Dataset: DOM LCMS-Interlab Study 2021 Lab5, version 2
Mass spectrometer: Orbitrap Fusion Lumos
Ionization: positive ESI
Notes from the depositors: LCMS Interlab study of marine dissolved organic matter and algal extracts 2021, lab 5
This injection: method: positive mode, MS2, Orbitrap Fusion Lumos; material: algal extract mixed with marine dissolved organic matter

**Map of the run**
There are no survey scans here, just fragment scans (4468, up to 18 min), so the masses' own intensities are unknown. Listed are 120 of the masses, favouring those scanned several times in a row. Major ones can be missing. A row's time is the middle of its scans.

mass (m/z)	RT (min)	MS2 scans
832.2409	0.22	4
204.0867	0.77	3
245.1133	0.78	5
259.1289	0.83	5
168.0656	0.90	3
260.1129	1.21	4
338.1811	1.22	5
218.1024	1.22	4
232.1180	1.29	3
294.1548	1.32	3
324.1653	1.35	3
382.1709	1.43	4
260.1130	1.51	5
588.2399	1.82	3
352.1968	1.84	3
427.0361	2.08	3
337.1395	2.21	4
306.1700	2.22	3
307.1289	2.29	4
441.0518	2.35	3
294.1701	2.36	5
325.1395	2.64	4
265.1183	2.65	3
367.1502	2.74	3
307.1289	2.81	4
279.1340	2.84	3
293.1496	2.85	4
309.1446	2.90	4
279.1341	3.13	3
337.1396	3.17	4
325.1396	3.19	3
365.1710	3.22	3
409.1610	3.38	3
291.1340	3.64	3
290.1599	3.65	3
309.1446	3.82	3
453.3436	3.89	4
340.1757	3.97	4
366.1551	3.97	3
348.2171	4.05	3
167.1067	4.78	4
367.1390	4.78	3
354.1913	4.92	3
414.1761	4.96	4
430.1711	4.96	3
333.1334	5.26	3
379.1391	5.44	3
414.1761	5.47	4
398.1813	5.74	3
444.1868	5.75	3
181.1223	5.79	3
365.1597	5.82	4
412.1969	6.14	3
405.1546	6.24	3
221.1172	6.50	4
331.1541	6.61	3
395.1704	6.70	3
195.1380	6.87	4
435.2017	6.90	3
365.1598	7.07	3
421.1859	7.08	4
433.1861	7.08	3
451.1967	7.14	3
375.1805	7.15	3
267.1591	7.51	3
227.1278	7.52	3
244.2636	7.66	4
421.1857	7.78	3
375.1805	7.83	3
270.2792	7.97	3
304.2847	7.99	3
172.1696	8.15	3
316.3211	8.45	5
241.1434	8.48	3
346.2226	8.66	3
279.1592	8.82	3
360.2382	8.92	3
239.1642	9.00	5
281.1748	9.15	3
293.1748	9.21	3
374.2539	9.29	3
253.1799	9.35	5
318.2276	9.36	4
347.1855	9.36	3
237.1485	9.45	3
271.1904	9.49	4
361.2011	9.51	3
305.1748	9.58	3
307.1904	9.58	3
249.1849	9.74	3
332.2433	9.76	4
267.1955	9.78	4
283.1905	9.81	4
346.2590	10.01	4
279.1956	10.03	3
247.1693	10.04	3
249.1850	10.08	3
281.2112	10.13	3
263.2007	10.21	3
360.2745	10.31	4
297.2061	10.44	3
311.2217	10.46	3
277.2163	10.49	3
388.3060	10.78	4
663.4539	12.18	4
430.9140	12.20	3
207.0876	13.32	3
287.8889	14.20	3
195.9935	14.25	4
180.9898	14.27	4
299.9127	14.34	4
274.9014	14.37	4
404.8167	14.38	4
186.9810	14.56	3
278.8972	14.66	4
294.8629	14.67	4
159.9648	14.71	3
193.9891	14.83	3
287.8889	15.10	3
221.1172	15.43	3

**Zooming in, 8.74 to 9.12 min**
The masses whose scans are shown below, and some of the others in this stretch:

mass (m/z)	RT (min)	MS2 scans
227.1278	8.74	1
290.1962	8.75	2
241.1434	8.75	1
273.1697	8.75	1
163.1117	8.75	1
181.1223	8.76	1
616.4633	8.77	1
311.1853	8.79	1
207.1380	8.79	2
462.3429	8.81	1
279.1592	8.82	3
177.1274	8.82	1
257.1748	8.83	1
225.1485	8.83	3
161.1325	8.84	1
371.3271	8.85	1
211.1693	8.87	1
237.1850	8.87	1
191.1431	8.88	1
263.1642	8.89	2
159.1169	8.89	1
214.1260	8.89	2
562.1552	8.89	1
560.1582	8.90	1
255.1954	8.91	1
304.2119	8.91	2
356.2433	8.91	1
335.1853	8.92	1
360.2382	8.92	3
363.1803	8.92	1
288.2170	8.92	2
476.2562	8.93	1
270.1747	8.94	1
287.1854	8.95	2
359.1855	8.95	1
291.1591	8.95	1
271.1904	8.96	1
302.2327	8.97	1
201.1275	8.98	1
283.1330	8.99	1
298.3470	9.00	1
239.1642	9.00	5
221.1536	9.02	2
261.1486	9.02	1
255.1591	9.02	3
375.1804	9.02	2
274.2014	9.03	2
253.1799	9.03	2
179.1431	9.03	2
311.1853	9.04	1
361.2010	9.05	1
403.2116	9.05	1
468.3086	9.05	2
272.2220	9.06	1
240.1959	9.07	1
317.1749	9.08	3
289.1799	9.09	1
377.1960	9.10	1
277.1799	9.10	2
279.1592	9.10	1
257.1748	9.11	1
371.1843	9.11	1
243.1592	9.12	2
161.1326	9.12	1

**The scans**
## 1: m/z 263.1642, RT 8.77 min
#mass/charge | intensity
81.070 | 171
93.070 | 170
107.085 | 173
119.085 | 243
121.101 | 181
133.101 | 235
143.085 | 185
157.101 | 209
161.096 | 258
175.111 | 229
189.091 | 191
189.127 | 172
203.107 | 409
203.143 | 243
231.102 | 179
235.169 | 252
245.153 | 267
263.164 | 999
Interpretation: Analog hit: Damsin | C=C1C(=O)OC2C1CCC(C)C1CCC(=O)C12C | [M+H]+ | delta +14.0157 | +CH2. (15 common, 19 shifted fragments) Formula C16H22O3, [M+H]+. The formula is firmer than the structure.
Peak assignments:
m/z 263.164 C16H23O3+ precursor
m/z 245.153 C16H21O2+
m/z 203.143 C14H19O+
m/z 203.107 C13H15O2+
m/z 189.127 C13H17O+
m/z 189.091 C12H13O2+
m/z 175.111 C12H15O+
m/z 161.096 C11H13O+
m/z 157.101 C12H13+
m/z 143.085 C11H11+
m/z 133.101 C10H13+
m/z 121.101 C9H13+
m/z 119.085 C9H11+
m/z 107.085 C8H11+
m/z 93.070 C7H9+
m/z 81.070 C6H9+

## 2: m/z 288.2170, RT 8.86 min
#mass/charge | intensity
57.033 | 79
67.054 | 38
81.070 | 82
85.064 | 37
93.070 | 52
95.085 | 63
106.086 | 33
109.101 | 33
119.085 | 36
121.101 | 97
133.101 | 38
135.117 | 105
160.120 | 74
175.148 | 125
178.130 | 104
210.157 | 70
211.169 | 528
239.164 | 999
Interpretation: Likely formula C15H26O4 ([M+NH4]+, ion C15H30NO4+). Confidence 0.97.
Peak assignments:
m/z 239.164 C14H23O3+
m/z 211.169 C13H23O2+
m/z 175.148 C13H19+
m/z 135.117 C10H15+
m/z 121.101 C9H13+
m/z 95.085 C7H11+
m/z 93.070 C7H9+
m/z 81.070 C6H9+
m/z 57.033 C3H5O+

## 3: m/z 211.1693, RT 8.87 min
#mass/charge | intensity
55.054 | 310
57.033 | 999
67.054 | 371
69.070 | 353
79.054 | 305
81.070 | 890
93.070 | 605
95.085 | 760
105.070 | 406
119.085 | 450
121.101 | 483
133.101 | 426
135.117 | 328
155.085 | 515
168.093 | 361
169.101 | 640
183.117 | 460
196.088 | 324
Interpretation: Likely formula C13H22O2 ([M+H]+, ion C13H23O2+). Confidence 0.86.
Peak assignments:
m/z 135.117 C10H15+
m/z 133.101 C10H13+
m/z 121.101 C9H13+
m/z 105.070 C8H9+
m/z 95.085 C7H11+
m/z 93.070 C7H9+
m/z 81.070 C6H9+
m/z 79.054 C6H7+
m/z 69.070 C5H9+
m/z 67.054 C5H7+
m/z 57.033 C3H5O+
m/z 55.054 C4H7+

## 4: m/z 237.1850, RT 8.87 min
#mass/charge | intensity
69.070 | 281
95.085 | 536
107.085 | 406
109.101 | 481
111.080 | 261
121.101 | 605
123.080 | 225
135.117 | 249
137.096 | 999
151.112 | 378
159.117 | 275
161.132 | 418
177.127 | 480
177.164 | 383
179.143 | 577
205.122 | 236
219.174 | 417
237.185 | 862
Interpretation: Ion formula C15H25O2+; adduct and structure open. Confidence 1.00. Class: Prenol lipids.
Peak assignments:
m/z 237.185 C15H25O2+ precursor
m/z 219.174 C15H23O+
m/z 179.143 C12H19O+
m/z 177.164 C13H21+
m/z 177.127 C12H17O+
m/z 161.132 C12H17+
m/z 159.117 C12H15+
m/z 151.112 C10H15O+
m/z 137.096 C9H13O+
m/z 135.117 C10H15+
m/z 123.080 C8H11O+
m/z 121.101 C9H13+
m/z 111.080 C7H11O+
m/z 109.101 C8H13+
m/z 107.085 C8H11+
m/z 95.085 C7H11+
m/z 69.070 C5H9+

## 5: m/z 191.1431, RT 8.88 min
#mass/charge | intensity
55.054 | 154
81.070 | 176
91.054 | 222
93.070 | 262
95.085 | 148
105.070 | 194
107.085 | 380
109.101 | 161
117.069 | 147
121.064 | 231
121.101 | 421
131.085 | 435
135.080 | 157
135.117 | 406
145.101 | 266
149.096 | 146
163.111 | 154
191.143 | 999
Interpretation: Ion formula C13H19O+; adduct and structure open. Confidence 1.00.
Peak assignments:
m/z 191.143 C13H19O+ precursor
m/z 163.111 C11H15O+
m/z 149.096 C10H13O+
m/z 145.101 C11H13+
m/z 135.117 C10H15+
m/z 135.080 C9H11O+
m/z 131.085 C10H11+
m/z 121.101 C9H13+
m/z 121.064 C8H9O+
m/z 117.069 C9H9+
m/z 109.101 C8H13+
m/z 107.085 C8H11+
m/z 105.070 C8H9+
m/z 95.085 C7H11+
m/z 93.070 C7H9+
m/z 91.054 C7H7+
m/z 81.070 C6H9+
m/z 55.054 C4H7+

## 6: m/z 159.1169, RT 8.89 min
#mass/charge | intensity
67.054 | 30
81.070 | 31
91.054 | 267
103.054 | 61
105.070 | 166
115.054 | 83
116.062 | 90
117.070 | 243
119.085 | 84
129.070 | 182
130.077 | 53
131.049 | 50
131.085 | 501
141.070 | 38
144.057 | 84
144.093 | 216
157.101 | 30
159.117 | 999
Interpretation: Ion formula C12H15+; adduct and structure open. Confidence 1.00.
Peak assignments:
m/z 159.117 C12H15+ precursor
m/z 144.093 C11H12+•
m/z 131.085 C10H11+
m/z 130.077 C10H10+•
m/z 129.070 C10H9+
m/z 119.085 C9H11+
m/z 117.070 C9H9+
m/z 116.062 C9H8+•
m/z 115.054 C9H7+
m/z 105.070 C8H9+
m/z 103.054 C8H7+
m/z 91.054 C7H7+
m/z 81.070 C6H9+
m/z 67.054 C5H7+

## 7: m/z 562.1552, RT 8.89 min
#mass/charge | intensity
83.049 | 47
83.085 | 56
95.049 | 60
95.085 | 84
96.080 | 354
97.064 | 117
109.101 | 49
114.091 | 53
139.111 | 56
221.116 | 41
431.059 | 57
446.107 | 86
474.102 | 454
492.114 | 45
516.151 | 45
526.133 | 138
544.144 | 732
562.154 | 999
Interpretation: Formula C26H27NO13 ([M+H]+), rings plus double bonds: 14. No structure assigned.
Peak assignments:
m/z 562.154 C26H28NO13+ precursor
m/z 544.144 C26H26NO12+
m/z 526.133 C26H24NO11+
m/z 492.114 C22H22NO12+
m/z 474.102 C22H20NO11+
m/z 446.107 C21H20NO10+
m/z 431.059 C20H15O11+
m/z 221.116 C13H17O3+
m/z 139.111 C9H15O+
m/z 114.091 C6H12NO+
m/z 109.101 C8H13+
m/z 97.064 C6H9O+
m/z 96.080 C6H10N+
m/z 95.085 C7H11+
m/z 95.049 C6H7O+
m/z 83.085 C6H11+
m/z 83.049 C5H7O+

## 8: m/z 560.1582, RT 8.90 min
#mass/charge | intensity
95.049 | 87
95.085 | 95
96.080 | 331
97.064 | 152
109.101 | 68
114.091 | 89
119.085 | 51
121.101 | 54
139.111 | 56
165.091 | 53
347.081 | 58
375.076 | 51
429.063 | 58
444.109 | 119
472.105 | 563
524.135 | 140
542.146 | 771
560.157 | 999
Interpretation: Precursor loses H2O to 542.146, 2 H2O to 524.135. Candidate ion formulas, none certain: C27H30NO10S+, score 0.83. The first would be C27H29NO10S as [M+H]+. Under C27H30NO10S+: peaks explained: 542.146 C27H28NO9S+, 524.135 C27H26NO8S+, 472.105 C23H22NO8S+, 444.109 C22H22NO7S+, 429.063 C21H17O8S+, 165.091 C10H13O2+, 139.111 C9H15O+, 121.101 C9H13+, 119.085 C9H11+, 114.091 C6H12NO+, 109.101 C8H13+, 97.064 C6H9O+, 96.080 C6H10N+, 95.085 C7H11+, 95.049 C6H7O+.

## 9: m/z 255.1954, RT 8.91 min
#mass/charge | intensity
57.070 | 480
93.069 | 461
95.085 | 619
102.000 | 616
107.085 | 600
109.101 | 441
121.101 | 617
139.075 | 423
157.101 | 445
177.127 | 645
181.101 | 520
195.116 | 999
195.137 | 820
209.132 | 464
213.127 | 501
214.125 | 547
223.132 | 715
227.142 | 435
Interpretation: Likely formula C15H26O3 ([M+H]+, ion C15H27O3+). Confidence 0.93.
Peak assignments:
m/z 195.137 C12H19O2+
m/z 177.127 C12H17O+
m/z 157.101 C12H13+
m/z 139.075 C8H11O2+
m/z 121.101 C9H13+
m/z 109.101 C8H13+
m/z 107.085 C8H11+
m/z 95.085 C7H11+
m/z 93.069 C7H9+
m/z 57.070 C4H9+
Ranked candidates for C15H26O3 [M+H]+:
6-Acetoxydihydrotheaspirane, CC(=O)OC1(C)CCCC(C)(C)C12CCC(C)O2, p=10%
not listed, p=90%

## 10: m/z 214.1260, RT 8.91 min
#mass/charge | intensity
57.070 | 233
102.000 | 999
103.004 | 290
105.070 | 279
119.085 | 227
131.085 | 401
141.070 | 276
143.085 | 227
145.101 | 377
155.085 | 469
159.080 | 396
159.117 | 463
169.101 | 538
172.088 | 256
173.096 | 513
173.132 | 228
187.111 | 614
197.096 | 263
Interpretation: Ion formula C11H20NOS+; adduct and structure open. Much of the strong signal is not assigned to this ion.

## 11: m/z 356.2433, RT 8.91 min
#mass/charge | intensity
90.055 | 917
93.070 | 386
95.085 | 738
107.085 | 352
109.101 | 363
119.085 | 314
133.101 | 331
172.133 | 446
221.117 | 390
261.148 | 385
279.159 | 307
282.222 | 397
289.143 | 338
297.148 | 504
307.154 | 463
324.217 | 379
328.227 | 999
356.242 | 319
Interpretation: Ion formula probably C19H34NO5+. Confidence 0.52.
Peak assignments:
m/z 356.242 C19H34NO5+ precursor
m/z 324.217 C18H30NO4+
m/z 279.159 C16H23O4+
m/z 261.148 C16H21O3+
m/z 172.133 C9H18NO2+
m/z 133.101 C10H13+
m/z 119.085 C9H11+
m/z 109.101 C8H13+
m/z 107.085 C8H11+
m/z 95.085 C7H11+
m/z 93.070 C7H9+
m/z 90.055 C3H8NO2+

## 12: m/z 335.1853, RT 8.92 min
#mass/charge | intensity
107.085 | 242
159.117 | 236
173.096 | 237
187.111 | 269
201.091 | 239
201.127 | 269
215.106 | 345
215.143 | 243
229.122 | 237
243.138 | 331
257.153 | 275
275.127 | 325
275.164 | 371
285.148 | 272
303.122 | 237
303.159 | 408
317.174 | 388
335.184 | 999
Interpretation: Ion formula C19H27O5+; adduct and structure open. Confidence 1.00.
Peak assignments:
m/z 335.184 C19H27O5+ precursor
m/z 317.174 C19H25O4+
m/z 303.159 C18H23O4+
m/z 285.148 C18H21O3+
m/z 275.164 C17H23O3+
m/z 275.127 C16H19O4+
m/z 257.153 C17H21O2+
m/z 243.138 C16H19O2+
m/z 229.122 C15H17O2+
m/z 215.143 C15H19O+
m/z 215.106 C14H15O2+
m/z 201.127 C14H17O+
m/z 201.091 C13H13O2+
m/z 187.111 C13H15O+
m/z 173.096 C12H13O+
m/z 159.117 C12H15+
m/z 107.085 C8H11+

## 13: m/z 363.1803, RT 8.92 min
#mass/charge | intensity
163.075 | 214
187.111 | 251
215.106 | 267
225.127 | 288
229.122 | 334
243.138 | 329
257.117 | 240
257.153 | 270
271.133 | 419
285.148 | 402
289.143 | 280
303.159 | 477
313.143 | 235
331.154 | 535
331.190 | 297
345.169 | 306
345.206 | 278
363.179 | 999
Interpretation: Likely formula C20H26O6 ([M+H]+, ion C20H27O6+). Confidence 0.81.
Peak assignments:
m/z 363.179 C20H27O6+ precursor
m/z 345.169 C20H25O5+
m/z 331.154 C19H23O5+
m/z 313.143 C19H21O4+
m/z 303.159 C18H23O4+
m/z 289.143 C17H21O4+
m/z 285.148 C18H21O3+
m/z 271.133 C17H19O3+
m/z 257.153 C17H21O2+
m/z 257.117 C16H17O3+
m/z 243.138 C16H19O2+
m/z 229.122 C15H17O2+
m/z 225.127 C16H17O+
m/z 215.106 C14H15O2+
m/z 187.111 C13H15O+
m/z 163.075 C10H11O2+

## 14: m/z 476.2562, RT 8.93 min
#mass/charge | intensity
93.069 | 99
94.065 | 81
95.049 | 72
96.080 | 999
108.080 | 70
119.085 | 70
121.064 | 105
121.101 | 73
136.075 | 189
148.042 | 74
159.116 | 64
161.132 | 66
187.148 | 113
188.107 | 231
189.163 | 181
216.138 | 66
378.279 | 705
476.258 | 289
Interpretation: Precursor loses H3PO4 to 378.279. By mass alone: 161.132 C12H17+, 159.116 C12H15+, 136.075 C8H10NO+, 121.101 C9H13+, 121.064 C8H9O+, 119.085 C9H11+, 108.080 C7H10N+, 96.080 C6H10N+, 95.049 C6H7O+, 94.065 C6H8N+, 93.069 C7H9+. Possible markers: 136.075 (tyrosine immonium). Candidate ion formulas, none certain: C26H39NO5P+, score 0.29.

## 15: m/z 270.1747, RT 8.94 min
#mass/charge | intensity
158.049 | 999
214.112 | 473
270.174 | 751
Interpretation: Likely formula C12H23N5S ([M+H]+, ion C12H24N5S+). Confidence 0.99. Class: Triazines.
Peak assignments:
m/z 270.174 C12H24N5S+ precursor
m/z 214.112 C8H16N5S+
Ranked candidates for C12H23N5S [M+H]+:
CSc1nc(NC(C)(C)C)nc(NC(C)(C)C)n1, p=45%
not listed, p=55%

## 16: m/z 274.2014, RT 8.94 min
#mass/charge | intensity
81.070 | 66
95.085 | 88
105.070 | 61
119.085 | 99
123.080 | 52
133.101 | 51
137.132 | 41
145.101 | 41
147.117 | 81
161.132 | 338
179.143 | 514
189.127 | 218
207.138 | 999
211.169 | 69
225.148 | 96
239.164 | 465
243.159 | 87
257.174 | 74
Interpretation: Ion formula C14H28NO4+; adduct and structure open. Confidence 1.00.
Peak assignments:
m/z 257.174 C14H25O4+
m/z 243.159 C13H23O4+
m/z 239.164 C14H23O3+
m/z 225.148 C13H21O3+
m/z 211.169 C13H23O2+
m/z 207.138 C13H19O2+
m/z 189.127 C13H17O+
m/z 179.143 C12H19O+
m/z 161.132 C12H17+
m/z 147.117 C11H15+
m/z 145.101 C11H13+
m/z 137.132 C10H17+
m/z 133.101 C10H13+
m/z 123.080 C8H11O+
m/z 119.085 C9H11+
m/z 105.070 C8H9+
m/z 95.085 C7H11+
m/z 81.070 C6H9+

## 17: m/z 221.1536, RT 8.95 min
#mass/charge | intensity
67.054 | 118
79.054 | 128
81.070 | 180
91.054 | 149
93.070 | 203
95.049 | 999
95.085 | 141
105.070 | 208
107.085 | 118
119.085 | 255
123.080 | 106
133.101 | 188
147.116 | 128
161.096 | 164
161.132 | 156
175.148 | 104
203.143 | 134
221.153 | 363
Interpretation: Ion formula C14H21O2+; adduct and structure open. Confidence 1.00.
Peak assignments:
m/z 221.153 C14H21O2+ precursor
m/z 203.143 C14H19O+
m/z 175.148 C13H19+
m/z 161.132 C12H17+
m/z 161.096 C11H13O+
m/z 147.116 C11H15+
m/z 133.101 C10H13+
m/z 123.080 C8H11O+
m/z 119.085 C9H11+
m/z 107.085 C8H11+
m/z 105.070 C8H9+
m/z 95.085 C7H11+
m/z 95.049 C6H7O+
m/z 93.070 C7H9+
m/z 91.054 C7H7+
m/z 81.070 C6H9+
m/z 79.054 C6H7+
m/z 67.054 C5H7+

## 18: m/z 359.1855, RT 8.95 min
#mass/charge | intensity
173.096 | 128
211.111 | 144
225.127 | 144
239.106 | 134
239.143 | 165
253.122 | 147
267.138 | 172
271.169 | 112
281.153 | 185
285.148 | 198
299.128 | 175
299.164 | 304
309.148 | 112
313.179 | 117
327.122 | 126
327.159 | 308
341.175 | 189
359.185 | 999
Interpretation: Ion formula C21H27O5+; adduct and structure open. Confidence 1.00.
Peak assignments:
m/z 359.185 C21H27O5+ precursor
m/z 341.175 C21H25O4+
m/z 327.159 C20H23O4+
m/z 313.179 C20H25O3+
m/z 309.148 C20H21O3+
m/z 299.164 C19H23O3+
m/z 299.128 C18H19O4+
m/z 285.148 C18H21O3+
m/z 281.153 C19H21O2+
m/z 271.169 C18H23O2+
m/z 267.138 C18H19O2+
m/z 253.122 C17H17O2+
m/z 239.143 C17H19O+
m/z 239.106 C16H15O2+
m/z 225.127 C16H17O+
m/z 211.111 C15H15O+
m/z 173.096 C12H13O+

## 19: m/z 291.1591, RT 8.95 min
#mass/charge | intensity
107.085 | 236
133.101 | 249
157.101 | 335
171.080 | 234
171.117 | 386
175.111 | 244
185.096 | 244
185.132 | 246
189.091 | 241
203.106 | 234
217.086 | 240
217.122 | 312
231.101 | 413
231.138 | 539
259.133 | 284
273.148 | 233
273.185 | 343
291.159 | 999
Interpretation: Ion formula C17H23O4+; adduct and structure open. Confidence 1.00.
Peak assignments:
m/z 291.159 C17H23O4+ precursor
m/z 273.148 C17H21O3+
m/z 259.133 C16H19O3+
m/z 231.138 C15H19O2+
m/z 231.101 C14H15O3+
m/z 217.122 C14H17O2+
m/z 217.086 C13H13O3+
m/z 203.106 C13H15O2+
m/z 189.091 C12H13O2+
m/z 185.132 C14H17+
m/z 185.096 C13H13O+
m/z 175.111 C12H15O+
m/z 171.117 C13H15+
m/z 171.080 C12H11O+
m/z 157.101 C12H13+
m/z 133.101 C10H13+
m/z 107.085 C8H11+

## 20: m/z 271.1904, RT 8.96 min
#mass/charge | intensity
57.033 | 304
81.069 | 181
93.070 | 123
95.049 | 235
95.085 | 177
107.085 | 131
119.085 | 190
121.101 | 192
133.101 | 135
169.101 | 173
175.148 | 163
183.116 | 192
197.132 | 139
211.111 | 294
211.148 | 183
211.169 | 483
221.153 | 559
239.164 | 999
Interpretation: Comes out with scan 2, and the two masses fit one molecule, C15H26O4, as [M+NH4]+ there and [M+H]+ here. That would make the ion C15H27O4+.
Peak assignments:
m/z 239.164 C14H23O3+
m/z 221.153 C14H21O2+
m/z 211.169 C13H23O2+
m/z 183.116 C14H15+
m/z 175.148 C13H19+
m/z 169.101 C13H13+
m/z 133.101 C10H13+
m/z 121.101 C9H13+
m/z 119.085 C9H11+
m/z 107.085 C8H11+
m/z 95.085 C7H11+
m/z 95.049 C6H7O+
m/z 93.070 C7H9+
m/z 81.069 C6H9+
m/z 57.033 C3H5O+

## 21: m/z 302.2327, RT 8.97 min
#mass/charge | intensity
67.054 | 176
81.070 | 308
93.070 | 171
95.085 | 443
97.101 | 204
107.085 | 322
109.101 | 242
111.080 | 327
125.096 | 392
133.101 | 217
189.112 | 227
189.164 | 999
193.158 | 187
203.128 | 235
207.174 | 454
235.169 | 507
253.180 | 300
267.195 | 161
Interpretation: Ion formula C16H32NO4+; adduct and structure open. Confidence 1.00.
Peak assignments:
m/z 267.195 C16H27O3+
m/z 253.180 C15H25O3+
m/z 235.169 C15H23O2+
m/z 207.174 C14H23O+
m/z 203.128 C10H19O4+
m/z 193.158 C13H21O+
m/z 189.164 C14H21+
m/z 189.112 C9H17O4+
m/z 133.101 C10H13+
m/z 125.096 C8H13O+
m/z 111.080 C7H11O+
m/z 109.101 C8H13+
m/z 107.085 C8H11+
m/z 97.101 C7H13+
m/z 95.085 C7H11+
m/z 93.070 C7H9+
m/z 81.070 C6H9+
m/z 67.054 C5H7+

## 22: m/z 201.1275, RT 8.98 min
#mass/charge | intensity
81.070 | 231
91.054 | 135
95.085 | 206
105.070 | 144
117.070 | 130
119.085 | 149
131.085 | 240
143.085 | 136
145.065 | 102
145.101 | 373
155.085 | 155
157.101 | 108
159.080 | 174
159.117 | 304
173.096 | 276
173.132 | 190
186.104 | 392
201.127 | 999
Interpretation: Ion formula C14H17O+; adduct and structure open. Confidence 1.00.
Peak assignments:
m/z 201.127 C14H17O+ precursor
m/z 186.104 C13H14O+•
m/z 173.132 C13H17+
m/z 173.096 C12H13O+
m/z 159.117 C12H15+
m/z 159.080 C11H11O+
m/z 157.101 C12H13+
m/z 155.085 C12H11+
m/z 145.101 C11H13+
m/z 145.065 C10H9O+
m/z 143.085 C11H11+
m/z 131.085 C10H11+
m/z 119.085 C9H11+
m/z 117.070 C9H9+
m/z 105.070 C8H9+
m/z 95.085 C7H11+
m/z 91.054 C7H7+
m/z 81.070 C6H9+

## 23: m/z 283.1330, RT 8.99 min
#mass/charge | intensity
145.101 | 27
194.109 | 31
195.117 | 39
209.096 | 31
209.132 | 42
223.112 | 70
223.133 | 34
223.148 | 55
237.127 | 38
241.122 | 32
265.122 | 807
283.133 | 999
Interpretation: Ion formula C18H19O3+; adduct and structure open. Confidence 1.00.
Peak assignments:
m/z 283.133 C18H19O3+ precursor
m/z 265.122 C18H17O2+
m/z 237.127 C17H17O+
m/z 223.112 C16H15O+
m/z 209.132 C16H17+
m/z 195.117 C15H15+

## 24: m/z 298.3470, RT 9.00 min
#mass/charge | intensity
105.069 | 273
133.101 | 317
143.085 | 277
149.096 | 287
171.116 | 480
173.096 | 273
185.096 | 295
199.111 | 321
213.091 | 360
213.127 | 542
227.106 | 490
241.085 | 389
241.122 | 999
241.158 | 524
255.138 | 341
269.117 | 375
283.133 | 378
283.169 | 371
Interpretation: Ion formula probably C20H44N+. Much of the strong signal is not assigned to this ion.

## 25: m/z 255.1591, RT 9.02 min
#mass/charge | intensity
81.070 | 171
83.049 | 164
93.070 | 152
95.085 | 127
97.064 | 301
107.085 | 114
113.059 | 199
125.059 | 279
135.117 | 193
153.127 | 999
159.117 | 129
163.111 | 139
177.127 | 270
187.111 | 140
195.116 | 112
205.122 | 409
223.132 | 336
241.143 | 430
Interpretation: Ion formula C14H23O4+; adduct and structure open. Confidence 1.00.
Peak assignments:
m/z 241.143 C13H21O4+
m/z 223.132 C13H19O3+
m/z 205.122 C13H17O2+
m/z 187.111 C13H15O+
m/z 177.127 C12H17O+
m/z 163.111 C11H15O+
m/z 159.117 C12H15+
m/z 153.127 C10H17O+
m/z 135.117 C10H15+
m/z 125.059 C7H9O2+
m/z 113.059 C6H9O2+
m/z 107.085 C8H11+
m/z 97.064 C6H9O+
m/z 95.085 C7H11+
m/z 93.070 C7H9+
m/z 83.049 C5H7O+
m/z 81.070 C6H9+

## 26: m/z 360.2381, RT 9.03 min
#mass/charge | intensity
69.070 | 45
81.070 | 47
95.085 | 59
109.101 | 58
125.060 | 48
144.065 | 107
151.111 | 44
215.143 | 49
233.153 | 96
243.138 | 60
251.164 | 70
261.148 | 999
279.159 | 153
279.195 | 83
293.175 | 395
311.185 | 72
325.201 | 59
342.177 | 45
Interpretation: Likely formula C18H30O6 ([M+NH4]+, ion C18H34NO6+). Confidence 0.98.
Peak assignments:
m/z 325.201 C18H29O5+
m/z 311.185 C17H27O5+
m/z 293.175 C17H25O4+
m/z 279.195 C17H27O3+
m/z 279.159 C16H23O4+
m/z 261.148 C16H21O3+
m/z 251.164 C15H23O3+
m/z 243.138 C16H19O2+
m/z 233.153 C15H21O2+
m/z 215.143 C15H19O+
m/z 151.111 C10H15O+
m/z 125.060 C7H9O2+
m/z 109.101 C8H13+
m/z 95.085 C7H11+
m/z 81.070 C6H9+
m/z 69.070 C5H9+

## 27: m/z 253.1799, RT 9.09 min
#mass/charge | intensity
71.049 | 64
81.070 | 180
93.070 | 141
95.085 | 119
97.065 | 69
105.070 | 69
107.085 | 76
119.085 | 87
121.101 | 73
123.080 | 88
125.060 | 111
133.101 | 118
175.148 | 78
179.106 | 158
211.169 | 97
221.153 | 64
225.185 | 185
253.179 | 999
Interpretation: Ion formula C15H25O3+; adduct and structure open. Confidence 1.00.
Peak assignments:
m/z 253.179 C15H25O3+ precursor
m/z 225.185 C14H25O2+
m/z 221.153 C14H21O2+
m/z 211.169 C13H23O2+
m/z 179.106 C11H15O2+
m/z 175.148 C13H19+
m/z 133.101 C10H13+
m/z 125.060 C7H9O2+
m/z 123.080 C8H11O+
m/z 121.101 C9H13+
m/z 119.085 C9H11+
m/z 107.085 C8H11+
m/z 105.070 C8H9+
m/z 97.065 C6H9O+
m/z 95.085 C7H11+
m/z 93.070 C7H9+
m/z 81.070 C6H9+
m/z 71.049 C4H7O+

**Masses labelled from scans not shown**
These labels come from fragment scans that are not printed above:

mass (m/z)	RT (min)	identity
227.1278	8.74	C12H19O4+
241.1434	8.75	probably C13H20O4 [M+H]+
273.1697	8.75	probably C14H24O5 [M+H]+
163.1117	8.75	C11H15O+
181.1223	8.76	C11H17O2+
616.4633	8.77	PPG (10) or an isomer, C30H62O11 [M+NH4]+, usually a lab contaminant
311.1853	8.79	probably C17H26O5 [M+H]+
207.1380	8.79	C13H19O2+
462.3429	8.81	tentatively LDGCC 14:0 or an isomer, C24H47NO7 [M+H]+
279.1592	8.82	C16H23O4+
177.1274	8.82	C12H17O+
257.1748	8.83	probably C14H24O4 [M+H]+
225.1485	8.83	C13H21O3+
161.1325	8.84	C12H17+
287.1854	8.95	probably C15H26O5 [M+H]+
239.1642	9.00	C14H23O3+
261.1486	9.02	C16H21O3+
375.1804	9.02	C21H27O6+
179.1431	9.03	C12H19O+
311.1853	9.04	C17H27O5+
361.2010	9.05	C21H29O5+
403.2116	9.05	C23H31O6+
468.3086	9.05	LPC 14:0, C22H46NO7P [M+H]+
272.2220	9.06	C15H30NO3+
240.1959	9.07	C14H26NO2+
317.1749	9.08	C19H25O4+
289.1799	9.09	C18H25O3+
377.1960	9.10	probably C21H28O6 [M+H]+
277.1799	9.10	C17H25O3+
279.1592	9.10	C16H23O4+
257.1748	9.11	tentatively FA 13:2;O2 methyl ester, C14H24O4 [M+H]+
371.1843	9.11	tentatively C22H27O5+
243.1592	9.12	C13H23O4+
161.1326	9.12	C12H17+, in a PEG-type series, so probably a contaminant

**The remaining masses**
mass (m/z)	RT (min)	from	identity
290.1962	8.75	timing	probably [M+NH4]+ of the molecule that gives 273.1697 (C14H24O5)
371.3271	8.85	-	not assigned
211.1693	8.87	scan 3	probably C13H22O2 [M+H]+
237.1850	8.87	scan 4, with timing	probably [M+H-H2O]+ of the molecule that gives 255.1954 (C15H26O3)
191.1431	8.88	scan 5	C13H19O+
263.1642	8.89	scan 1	probably C16H22O3 [M+H]+
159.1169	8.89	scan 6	C12H15+
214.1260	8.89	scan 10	probably C11H20NOS+ (the spectrum may be mixed)
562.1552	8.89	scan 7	probably C26H27NO13 [M+H]+
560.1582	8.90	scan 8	not assigned
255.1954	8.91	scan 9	probably C15H26O3 [M+H]+
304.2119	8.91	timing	probably [M+NH4]+ of the molecule that gives 287.1854 (C15H26O5)
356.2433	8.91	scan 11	tentatively C19H34NO5+
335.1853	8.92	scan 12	C19H27O5+
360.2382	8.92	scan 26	probably C18H30O6 [M+NH4]+
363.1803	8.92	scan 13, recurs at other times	probably C20H26O6 [M+H]+ (perhaps background, or a peak's tail)
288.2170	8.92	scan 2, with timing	probably [M+NH4]+ of the molecule that gives 271.1904 (C15H26O4)
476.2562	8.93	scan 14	not assigned
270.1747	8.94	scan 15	probably C12H23N5S [M+H]+
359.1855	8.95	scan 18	C21H27O5+
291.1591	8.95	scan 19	C17H23O4+
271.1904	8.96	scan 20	probably C15H26O4 [M+H]+
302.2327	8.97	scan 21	C16H32NO4+
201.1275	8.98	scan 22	C14H17O+
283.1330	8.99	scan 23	C18H19O3+
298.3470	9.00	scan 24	tentatively C20H44N+ (the spectrum may be mixed)
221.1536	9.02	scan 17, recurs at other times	C14H21O2+ (perhaps background, or a peak's tail)
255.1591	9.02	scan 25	C14H23O4+
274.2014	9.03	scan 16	C14H28NO4+
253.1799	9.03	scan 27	C15H25O3+

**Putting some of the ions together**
- At 8.75 min, 2 masses probably come from one molecule, C14H24O5: 273.1697 [M+H]+ and 290.1962 [M+NH4]+.
- At 8.91 min, 2 masses probably come from one molecule, C15H26O3: 255.1954 [M+H]+ and 237.1850 [M+H-H2O]+.
- At 8.95 min, 2 masses probably come from one molecule, C15H26O5: 287.1854 [M+H]+ and 304.2119 [M+NH4]+.
- At 8.96 min, 2 masses probably come from one molecule, C15H26O4: 271.1904 [M+H]+ and 288.2170 [M+NH4]+.